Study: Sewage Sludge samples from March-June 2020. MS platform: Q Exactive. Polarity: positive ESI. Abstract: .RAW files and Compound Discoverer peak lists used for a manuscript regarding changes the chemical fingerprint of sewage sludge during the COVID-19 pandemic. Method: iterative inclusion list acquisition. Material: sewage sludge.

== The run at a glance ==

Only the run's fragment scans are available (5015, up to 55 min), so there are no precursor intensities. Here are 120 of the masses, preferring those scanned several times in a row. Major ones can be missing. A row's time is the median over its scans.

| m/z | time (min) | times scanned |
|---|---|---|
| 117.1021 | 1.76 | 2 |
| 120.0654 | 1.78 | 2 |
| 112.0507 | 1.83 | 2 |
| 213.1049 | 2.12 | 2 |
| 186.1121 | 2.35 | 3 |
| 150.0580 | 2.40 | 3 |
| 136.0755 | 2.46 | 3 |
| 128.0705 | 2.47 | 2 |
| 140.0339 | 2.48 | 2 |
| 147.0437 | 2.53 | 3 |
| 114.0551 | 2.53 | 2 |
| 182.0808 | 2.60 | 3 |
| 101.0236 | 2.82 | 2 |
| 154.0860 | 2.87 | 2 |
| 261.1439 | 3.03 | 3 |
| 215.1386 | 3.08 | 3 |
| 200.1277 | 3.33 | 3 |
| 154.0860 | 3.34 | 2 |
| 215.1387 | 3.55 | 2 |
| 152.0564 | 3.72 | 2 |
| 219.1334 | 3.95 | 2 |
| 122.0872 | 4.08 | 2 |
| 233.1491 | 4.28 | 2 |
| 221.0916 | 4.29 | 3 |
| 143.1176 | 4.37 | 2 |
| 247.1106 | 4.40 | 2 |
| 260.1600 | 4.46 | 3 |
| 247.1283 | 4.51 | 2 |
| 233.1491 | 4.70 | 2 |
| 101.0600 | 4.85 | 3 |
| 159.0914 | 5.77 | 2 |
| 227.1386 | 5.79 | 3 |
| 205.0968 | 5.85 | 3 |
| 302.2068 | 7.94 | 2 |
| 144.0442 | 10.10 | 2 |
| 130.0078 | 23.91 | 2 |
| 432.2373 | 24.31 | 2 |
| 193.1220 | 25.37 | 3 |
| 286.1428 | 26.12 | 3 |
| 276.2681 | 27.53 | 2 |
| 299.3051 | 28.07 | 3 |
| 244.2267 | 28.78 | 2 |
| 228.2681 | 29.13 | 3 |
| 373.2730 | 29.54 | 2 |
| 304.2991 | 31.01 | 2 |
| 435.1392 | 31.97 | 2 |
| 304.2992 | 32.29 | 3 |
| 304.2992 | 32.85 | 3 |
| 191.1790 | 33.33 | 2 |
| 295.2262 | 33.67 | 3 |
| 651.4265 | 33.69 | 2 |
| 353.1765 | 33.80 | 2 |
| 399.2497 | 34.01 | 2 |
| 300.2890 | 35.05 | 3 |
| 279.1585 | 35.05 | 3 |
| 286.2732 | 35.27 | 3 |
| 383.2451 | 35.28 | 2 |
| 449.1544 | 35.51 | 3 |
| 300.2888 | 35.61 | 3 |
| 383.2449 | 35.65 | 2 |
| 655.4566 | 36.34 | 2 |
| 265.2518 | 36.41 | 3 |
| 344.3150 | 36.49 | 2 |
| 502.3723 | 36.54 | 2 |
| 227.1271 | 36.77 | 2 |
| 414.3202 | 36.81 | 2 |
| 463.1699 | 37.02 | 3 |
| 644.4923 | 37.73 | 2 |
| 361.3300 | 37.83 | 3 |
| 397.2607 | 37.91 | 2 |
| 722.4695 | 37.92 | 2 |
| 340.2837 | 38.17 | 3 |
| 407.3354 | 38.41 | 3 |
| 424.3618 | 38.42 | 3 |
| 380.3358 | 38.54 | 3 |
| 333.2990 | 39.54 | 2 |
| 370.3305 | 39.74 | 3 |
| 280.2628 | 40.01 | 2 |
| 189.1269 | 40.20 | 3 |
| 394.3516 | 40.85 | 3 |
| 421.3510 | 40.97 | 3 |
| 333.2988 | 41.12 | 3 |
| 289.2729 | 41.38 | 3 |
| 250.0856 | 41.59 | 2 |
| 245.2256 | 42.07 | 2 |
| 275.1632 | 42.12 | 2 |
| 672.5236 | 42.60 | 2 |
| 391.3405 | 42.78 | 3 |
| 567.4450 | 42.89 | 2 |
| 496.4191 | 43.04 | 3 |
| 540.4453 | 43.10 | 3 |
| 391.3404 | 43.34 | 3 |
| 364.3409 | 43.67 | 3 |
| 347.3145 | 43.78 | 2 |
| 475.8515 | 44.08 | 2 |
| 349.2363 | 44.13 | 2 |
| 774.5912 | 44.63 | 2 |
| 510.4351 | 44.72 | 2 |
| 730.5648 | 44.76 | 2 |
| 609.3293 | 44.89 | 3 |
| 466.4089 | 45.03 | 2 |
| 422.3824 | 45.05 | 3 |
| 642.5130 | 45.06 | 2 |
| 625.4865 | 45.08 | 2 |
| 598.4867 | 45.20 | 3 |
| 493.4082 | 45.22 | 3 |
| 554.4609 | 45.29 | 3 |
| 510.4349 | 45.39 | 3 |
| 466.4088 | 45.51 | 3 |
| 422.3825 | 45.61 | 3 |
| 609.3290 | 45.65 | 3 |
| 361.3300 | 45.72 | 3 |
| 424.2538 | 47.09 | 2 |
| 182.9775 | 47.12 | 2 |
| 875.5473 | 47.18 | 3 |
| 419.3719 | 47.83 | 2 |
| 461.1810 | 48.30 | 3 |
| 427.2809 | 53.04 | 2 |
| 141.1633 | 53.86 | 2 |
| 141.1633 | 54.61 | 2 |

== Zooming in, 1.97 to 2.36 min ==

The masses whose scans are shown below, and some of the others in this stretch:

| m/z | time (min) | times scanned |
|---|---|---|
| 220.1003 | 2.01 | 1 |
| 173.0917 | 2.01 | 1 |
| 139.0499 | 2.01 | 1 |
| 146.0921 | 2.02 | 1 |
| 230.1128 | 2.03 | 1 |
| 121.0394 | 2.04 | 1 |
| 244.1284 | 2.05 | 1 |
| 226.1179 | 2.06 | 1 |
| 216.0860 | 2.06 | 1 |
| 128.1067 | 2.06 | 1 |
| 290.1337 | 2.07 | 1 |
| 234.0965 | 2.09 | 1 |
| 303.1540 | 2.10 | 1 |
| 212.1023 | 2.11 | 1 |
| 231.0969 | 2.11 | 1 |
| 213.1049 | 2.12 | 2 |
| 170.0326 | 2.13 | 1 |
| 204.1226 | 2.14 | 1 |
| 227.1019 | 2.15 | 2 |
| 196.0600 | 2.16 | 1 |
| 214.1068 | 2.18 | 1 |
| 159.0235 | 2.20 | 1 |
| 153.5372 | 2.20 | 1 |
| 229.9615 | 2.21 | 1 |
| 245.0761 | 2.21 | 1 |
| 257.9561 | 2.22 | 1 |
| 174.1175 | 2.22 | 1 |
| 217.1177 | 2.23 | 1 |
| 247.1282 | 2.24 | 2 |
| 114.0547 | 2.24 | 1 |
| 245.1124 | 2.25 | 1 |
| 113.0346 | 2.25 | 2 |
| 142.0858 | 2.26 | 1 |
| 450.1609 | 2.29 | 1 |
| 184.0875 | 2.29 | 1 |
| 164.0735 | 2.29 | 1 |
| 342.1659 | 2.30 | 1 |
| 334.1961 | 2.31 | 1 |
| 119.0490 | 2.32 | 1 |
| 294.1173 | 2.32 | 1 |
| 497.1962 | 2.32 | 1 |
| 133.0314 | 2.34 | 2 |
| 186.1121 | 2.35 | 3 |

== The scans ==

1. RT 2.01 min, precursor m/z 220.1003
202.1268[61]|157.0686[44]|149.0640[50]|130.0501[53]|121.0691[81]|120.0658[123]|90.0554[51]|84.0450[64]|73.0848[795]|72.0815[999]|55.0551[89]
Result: C8H15N2O5+; most likely C8H14N2O5 as [M+H]+. No structure assigned. Confidence 0.93. Likely class: Carboxylic acids and derivatives. What was isolated is the M+1 isotope of that ion.

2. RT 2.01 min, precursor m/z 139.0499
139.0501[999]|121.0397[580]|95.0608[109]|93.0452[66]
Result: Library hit: Urocanic acid; C6H6N2O2; [M+H]+; O=C(O)C=Cc1c[nH]cn1. Compound class: Organoheterocyclic compounds / Azoles.
Peak formulas, by exact mass:
- 93.0452 = C5H5N2+ (CH2O2 lost)
- 95.0608 = C5H7N2+ (CO2 lost)
- 121.0397 = C6H5N2O+ (H2O lost)
- 139.0501 = C6H7N2O2+ precursor

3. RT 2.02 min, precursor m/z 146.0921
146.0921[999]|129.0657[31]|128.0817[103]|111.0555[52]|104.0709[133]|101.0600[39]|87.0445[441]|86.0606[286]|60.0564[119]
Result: Neutral formula C5H11N3O2 ([M+H]+); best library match 4-guanidinobutanoic acid, SMILES N=C(N)NCCCC(=O)O.
Peak formulas, by exact mass:
- 86.0606 = C4H8NO+ (CH4N2O lost)
- 87.0445 = C4H7O2+ (CH5N3 lost)
- 104.0709 = C4H10NO2+ (CH2N2 lost)
- 111.0555 = C5H7N2O+ (H2O + NH3 lost)
- 128.0817 = C5H10N3O+ (H2O lost)
- 129.0657 = C5H9N2O2+ (NH3 lost)
- 146.0921 = C5H12N3O2+ precursor

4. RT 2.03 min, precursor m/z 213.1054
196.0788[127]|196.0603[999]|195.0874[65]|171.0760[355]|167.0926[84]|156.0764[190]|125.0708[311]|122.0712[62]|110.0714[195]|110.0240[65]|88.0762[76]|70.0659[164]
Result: Best ion formula, uncertain: C9H14N3O3+. What was isolated is the M+1 isotope of that ion. Confidence 0.64.

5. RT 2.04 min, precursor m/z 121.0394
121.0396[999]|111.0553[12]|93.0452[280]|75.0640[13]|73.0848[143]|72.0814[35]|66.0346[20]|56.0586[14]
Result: Comes out with scan 2, and the two masses fit one molecule, C6H6N2O2, as [M+H]+ there and [M+H-H2O]+ here. Best structure, with high confidence: Urocanic acid, O=C(O)C=Cc1cnc[nH]1 (C6H6N2O2, [M+H-H2O]+). Confidence 0.92. Likely class: Azoles.
Structure candidates for C6H6N2O2 [M+H-H2O]+, most likely first:
- 0.92 Urocanic acid, O=C(O)C=Cc1cnc[nH]1
- 0.08 none of these
Peak formulas, by exact mass:
- 66.0346 = C4H4N+ (C2HNO lost)
- 93.0452 = C5H5N2+ (CO lost)
- 121.0396 = C6H5N2O+ precursor

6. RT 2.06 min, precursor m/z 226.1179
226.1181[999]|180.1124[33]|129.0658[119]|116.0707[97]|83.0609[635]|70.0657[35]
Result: Composition C10H16N3O3+; not identified further. Confidence 1.00. Likely class: Carboxylic acids and derivatives.
Peak formulas, by exact mass:
- 70.0657 = C4H8N+
- 83.0609 = C4H7N2+
- 116.0707 = C5H10NO2+
- 129.0658 = C5H9N2O2+ (C5H7NO lost)
- 226.1181 = C10H16N3O3+ precursor

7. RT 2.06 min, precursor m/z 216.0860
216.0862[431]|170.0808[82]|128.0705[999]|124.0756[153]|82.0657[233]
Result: Composition C9H14NO5+; not identified further. Confidence 1.00. Likely class: Carboxylic acids and derivatives.
Peak formulas, by exact mass:
- 82.0657 = C5H8N+
- 124.0756 = C7H10NO+ (C2H4O4 lost)
- 128.0705 = C6H10NO2+ (C3H4O3 lost)
- 170.0808 = C8H12NO3+ (CH2O2 lost)
- 216.0862 = C9H14NO5+ precursor

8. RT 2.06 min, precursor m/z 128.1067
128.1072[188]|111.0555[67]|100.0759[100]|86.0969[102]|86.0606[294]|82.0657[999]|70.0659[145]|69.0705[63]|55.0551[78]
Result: C7H14NO+; most likely C7H13NO as [M+H]+. No structure assigned. Confidence 0.72.
Peak formulas, by exact mass:
- 55.0551 = C4H7+ (C3H7NO lost)
- 69.0705 = C5H9+ (C2H5NO lost)
- 70.0659 = C4H8N+ (C3H6O lost)
- 82.0657 = C5H8N+ (C2H6O lost)
- 86.0606 = C4H8NO+ (C3H6 lost)
- 86.0969 = C5H12N+ (C2H2O lost)
- 100.0759 = C5H10NO+ (C2H4 lost)
- 128.1072 = C7H14NO+ precursor

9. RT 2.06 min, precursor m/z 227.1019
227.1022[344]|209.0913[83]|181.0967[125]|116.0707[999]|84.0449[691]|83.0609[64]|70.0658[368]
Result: Putatively PyroGlu-Pro (C10H14N2O4, [M+H]+): O=C1CCC(C(=O)N2CCCC2C(=O)O)N1. Belongs to Carboxylic acids and derivatives.
Peak formulas, by exact mass:
- 70.0658 = C4H8N+ pyrrolinium (proline/pyrrolidine immonium)
- 84.0449 = C4H6NO+
- 116.0707 = C5H10NO2+
- 181.0967 = C9H13N2O2+ (CH2O2 lost)
- 227.1022 = C10H15N2O4+ precursor

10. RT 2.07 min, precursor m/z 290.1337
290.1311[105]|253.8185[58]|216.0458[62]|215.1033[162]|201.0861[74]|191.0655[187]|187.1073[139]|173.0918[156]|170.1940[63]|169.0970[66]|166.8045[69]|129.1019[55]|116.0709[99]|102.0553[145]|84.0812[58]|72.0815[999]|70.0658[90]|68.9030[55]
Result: [M+H]+ of C11H19N3O6; a weak lead is Val-Asp-Gly, CC(C)C(N)C(=O)NC(CC(=O)O)C(=O)NCC(=O)O or something close to it. Confidence 0.53.
Peak formulas, by exact mass:
- 70.0658 = C4H8N+
- 72.0815 = C4H10N+
- 84.0812 = C5H10N+
- 102.0553 = C4H8NO2+
- 116.0709 = C5H10NO2+
- 129.1019 = C6H13N2O+
- 169.0970 = C8H13N2O2+
- 173.0918 = C7H13N2O3+
- 187.1073 = C8H15N2O3+
- 215.1033 = C9H15N2O4+ (C2H5NO2 lost)

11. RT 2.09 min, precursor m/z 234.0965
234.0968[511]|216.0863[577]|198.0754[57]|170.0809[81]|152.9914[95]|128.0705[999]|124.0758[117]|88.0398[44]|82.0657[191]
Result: C9H16NO6+; most likely C9H15NO6 as [M+H]+. No structure assigned. Confidence 0.99. Likely class: Carboxylic acids and derivatives.
Structure candidates for C9H15NO6 [M+H]+, most likely first:
- 0.35 2-[(1-carboxy-2-methylpropyl)amino]butanedioic acid, CC(C)C(NC(CC(=O)O)C(=O)O)C(=O)O
- 0.08 2-[[(1S)-1-carboxyethyl]amino]hexanedioic acid, CC(NC(CCCC(=O)O)C(=O)O)C(=O)O
- 0.57 none of these
Peak formulas, by exact mass:
- 82.0657 = C5H8N+
- 88.0398 = C3H6NO2+
- 124.0758 = C7H10NO+
- 128.0705 = C6H10NO2+
- 170.0809 = C8H12NO3+ (CH2O2 + H2O lost)
- 216.0863 = C9H14NO5+ (H2O lost)
- 234.0968 = C9H16NO6+ precursor

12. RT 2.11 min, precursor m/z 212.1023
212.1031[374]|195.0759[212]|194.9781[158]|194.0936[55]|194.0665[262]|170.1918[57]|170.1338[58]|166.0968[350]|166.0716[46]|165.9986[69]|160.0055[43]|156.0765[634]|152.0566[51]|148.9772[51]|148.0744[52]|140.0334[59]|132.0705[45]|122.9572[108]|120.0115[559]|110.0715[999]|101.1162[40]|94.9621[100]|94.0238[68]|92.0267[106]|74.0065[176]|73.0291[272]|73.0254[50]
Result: Tentatively N-Acetyl-3-methylhistidine, CC(=O)NC(Cc1cncn1C)C(=O)O (C9H13N3O3, [M+H]+). Confidence 0.54. Likely class: Carboxylic acids and derivatives. This scan alone may not settle the call.
Structure candidates for C9H13N3O3 [M+H]+, most likely first:
- 0.54 N-Acetyl-3-methylhistidine, CC(=O)NC(Cc1cncn1C)C(=O)O
- 0.12 N-Acetyl-1-methyl-histidine, CC(=O)NC(Cc1cn(C)cn1)C(=O)O
- 0.34 none of these
Peak formulas, by exact mass:
- 73.0291 = C3H5O2+
- 92.0267 = C6H4O+•
- 110.0715 = C5H8N3+
- 156.0765 = C6H10N3O2+ (C3H4O lost)
- 166.0968 = C8H12N3O+ (CH2O2 lost)
- 194.0936 = C9H12N3O2+ (H2O lost)
- 195.0759 = C9H11N2O3+ (NH3 lost)
- 212.1031 = C9H14N3O3+ precursor

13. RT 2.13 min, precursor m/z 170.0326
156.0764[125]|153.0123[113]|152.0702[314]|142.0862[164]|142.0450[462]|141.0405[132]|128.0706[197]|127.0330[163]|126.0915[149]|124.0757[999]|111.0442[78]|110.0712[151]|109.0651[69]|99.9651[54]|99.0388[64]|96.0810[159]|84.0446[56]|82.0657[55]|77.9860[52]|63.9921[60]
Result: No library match. Formula: undetermined.

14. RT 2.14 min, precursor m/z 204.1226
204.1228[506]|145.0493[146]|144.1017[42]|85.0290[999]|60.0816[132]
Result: Composition C9H18NO4+; not identified further. Confidence 1.00. Likely class: Carboxylic acids and derivatives.
Peak formulas, by exact mass:
- 60.0816 = C3H10N+
- 85.0290 = C4H5O2+
- 144.1017 = C7H14NO2+ (C2H4O2 lost)
- 145.0493 = C6H9O4+ (C3H9N lost)
- 204.1228 = C9H18NO4+ precursor

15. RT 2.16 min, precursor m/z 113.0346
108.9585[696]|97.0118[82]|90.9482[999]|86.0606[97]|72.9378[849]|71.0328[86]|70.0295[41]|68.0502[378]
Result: C4H5N2O2+; most likely C4H4N2O2 as [M+H]+. No structure assigned. Much of the strong signal is not assigned to this ion.

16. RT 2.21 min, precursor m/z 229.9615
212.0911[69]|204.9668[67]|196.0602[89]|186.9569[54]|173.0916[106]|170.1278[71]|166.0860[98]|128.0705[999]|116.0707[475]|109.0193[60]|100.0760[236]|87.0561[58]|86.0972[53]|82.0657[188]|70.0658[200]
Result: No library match. Formula: undetermined.

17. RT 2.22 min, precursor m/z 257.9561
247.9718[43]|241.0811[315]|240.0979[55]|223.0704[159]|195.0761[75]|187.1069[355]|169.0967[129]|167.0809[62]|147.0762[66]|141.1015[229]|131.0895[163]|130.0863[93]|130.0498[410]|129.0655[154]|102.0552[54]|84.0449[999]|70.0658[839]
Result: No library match. Formula: undetermined.

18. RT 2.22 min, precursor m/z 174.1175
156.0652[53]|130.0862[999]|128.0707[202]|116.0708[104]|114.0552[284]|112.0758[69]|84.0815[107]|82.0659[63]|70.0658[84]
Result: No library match. Formula: undetermined.

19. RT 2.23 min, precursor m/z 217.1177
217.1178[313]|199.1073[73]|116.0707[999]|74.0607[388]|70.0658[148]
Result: [M+H]+ of H-thr-pro-oh (C9H16N2O4); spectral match. CC(O)C(N)C(=O)N1CCCC1C(=O)O. (Carboxylic acids and derivatives).
Peak formulas, by exact mass:
- 70.0658 = C4H8N+ pyrrolinium (proline/pyrrolidine immonium)
- 74.0607 = C3H8NO+
- 116.0707 = C5H10NO2+
- 199.1073 = C9H15N2O3+ (H2O lost)
- 217.1178 = C9H17N2O4+ precursor

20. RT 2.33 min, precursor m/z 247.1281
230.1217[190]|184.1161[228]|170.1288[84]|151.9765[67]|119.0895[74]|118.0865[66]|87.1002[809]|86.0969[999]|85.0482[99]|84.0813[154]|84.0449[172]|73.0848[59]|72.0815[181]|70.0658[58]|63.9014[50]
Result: Best ion formula, uncertain: C10H19N2O5+. Confidence 0.56. Likely class: Carboxylic acids and derivatives.
Structure candidates for C10H18N2O5 [M+H]+, most likely first:
- 0.10 Asp-Ile, CCC(C)C(NC(=O)C(N)CC(=O)O)C(=O)O
- 0.04 Ile-Asp, CCC(C)C(N)C(=O)NC(CC(=O)O)C(=O)O
- 0.86 none of these
Peak formulas, by exact mass:
- 70.0658 = C4H8N+
- 72.0815 = C4H10N+
- 84.0449 = C4H6NO+
- 84.0813 = C5H10N+
- 86.0969 = C5H12N+
- 118.0865 = C5H12NO2+

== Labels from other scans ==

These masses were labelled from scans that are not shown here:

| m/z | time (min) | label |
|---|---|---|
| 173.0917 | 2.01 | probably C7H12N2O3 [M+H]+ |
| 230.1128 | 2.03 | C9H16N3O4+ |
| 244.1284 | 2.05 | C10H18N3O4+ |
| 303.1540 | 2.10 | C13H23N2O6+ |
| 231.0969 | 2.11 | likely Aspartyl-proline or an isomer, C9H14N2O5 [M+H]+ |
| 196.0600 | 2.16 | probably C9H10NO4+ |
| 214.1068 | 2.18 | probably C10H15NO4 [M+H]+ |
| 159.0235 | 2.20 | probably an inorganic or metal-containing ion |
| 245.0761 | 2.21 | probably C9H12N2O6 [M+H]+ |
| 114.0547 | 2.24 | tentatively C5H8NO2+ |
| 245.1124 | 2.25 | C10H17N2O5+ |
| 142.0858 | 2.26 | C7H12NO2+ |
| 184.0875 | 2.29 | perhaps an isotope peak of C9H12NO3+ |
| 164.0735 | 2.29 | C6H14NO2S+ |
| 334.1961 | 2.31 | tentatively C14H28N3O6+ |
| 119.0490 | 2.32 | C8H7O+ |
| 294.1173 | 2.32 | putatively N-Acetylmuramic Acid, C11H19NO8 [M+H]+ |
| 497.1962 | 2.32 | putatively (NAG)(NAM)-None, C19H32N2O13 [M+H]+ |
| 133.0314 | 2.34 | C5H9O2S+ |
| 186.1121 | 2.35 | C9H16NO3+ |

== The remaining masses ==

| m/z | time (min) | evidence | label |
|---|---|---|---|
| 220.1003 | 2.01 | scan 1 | perhaps an isotope peak of C8H15N2O5+ |
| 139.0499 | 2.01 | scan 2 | putatively Urocanic acid, C6H6N2O2 [M+H]+ |
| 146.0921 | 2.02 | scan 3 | putatively 4-guanidinobutanoic acid, C5H11N3O2 [M+H]+ |
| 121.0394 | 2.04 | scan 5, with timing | probably [M+H-H2O]+ of the molecule that gives 139.0499 (putatively Urocanic acid) |
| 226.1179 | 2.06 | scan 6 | C10H16N3O3+ |
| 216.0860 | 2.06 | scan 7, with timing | probably [M+H-H2O]+ of the molecule that gives 234.0965 (C9H15NO6) |
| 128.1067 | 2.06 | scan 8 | probably C7H13NO [M+H]+ |
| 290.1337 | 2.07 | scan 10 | tentatively Val-Asp-Gly or an isomer, C11H19N3O6 [M+H]+ |
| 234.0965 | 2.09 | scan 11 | probably C9H15NO6 [M+H]+ |
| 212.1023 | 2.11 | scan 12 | tentatively N-Acetyl-3-methylhistidine, C9H13N3O3 [M+H]+ |
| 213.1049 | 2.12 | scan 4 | perhaps an isotope peak of C9H14N3O3+ |
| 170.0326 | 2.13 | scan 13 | unknown |
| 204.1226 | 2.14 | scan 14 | C9H18NO4+ |
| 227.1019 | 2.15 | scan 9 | putatively PyroGlu-Pro, C10H14N2O4 [M+H]+ |
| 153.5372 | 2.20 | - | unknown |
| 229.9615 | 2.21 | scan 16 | unknown |
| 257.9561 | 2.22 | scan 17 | unknown |
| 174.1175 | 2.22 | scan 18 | unknown |
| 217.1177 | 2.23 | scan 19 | putatively H-thr-pro-oh, C9H16N2O4 [M+H]+ |
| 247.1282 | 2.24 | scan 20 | tentatively C10H19N2O5+ |
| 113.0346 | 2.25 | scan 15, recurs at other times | probably C4H4N2O2 [M+H]+ (the spectrum may be mixed) (perhaps background, or a peak's tail) |
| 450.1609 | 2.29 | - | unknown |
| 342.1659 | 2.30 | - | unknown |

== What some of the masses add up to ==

- At 2.01 min, 2 masses probably come from one molecule, putatively Urocanic acid (C6H6N2O2): 139.0499 [M+H]+ and 121.0394 [M+H-H2O]+.
- At 2.09 min, 2 masses probably come from one molecule, C9H15NO6: 234.0965 [M+H]+ and 216.0860 [M+H-H2O]+.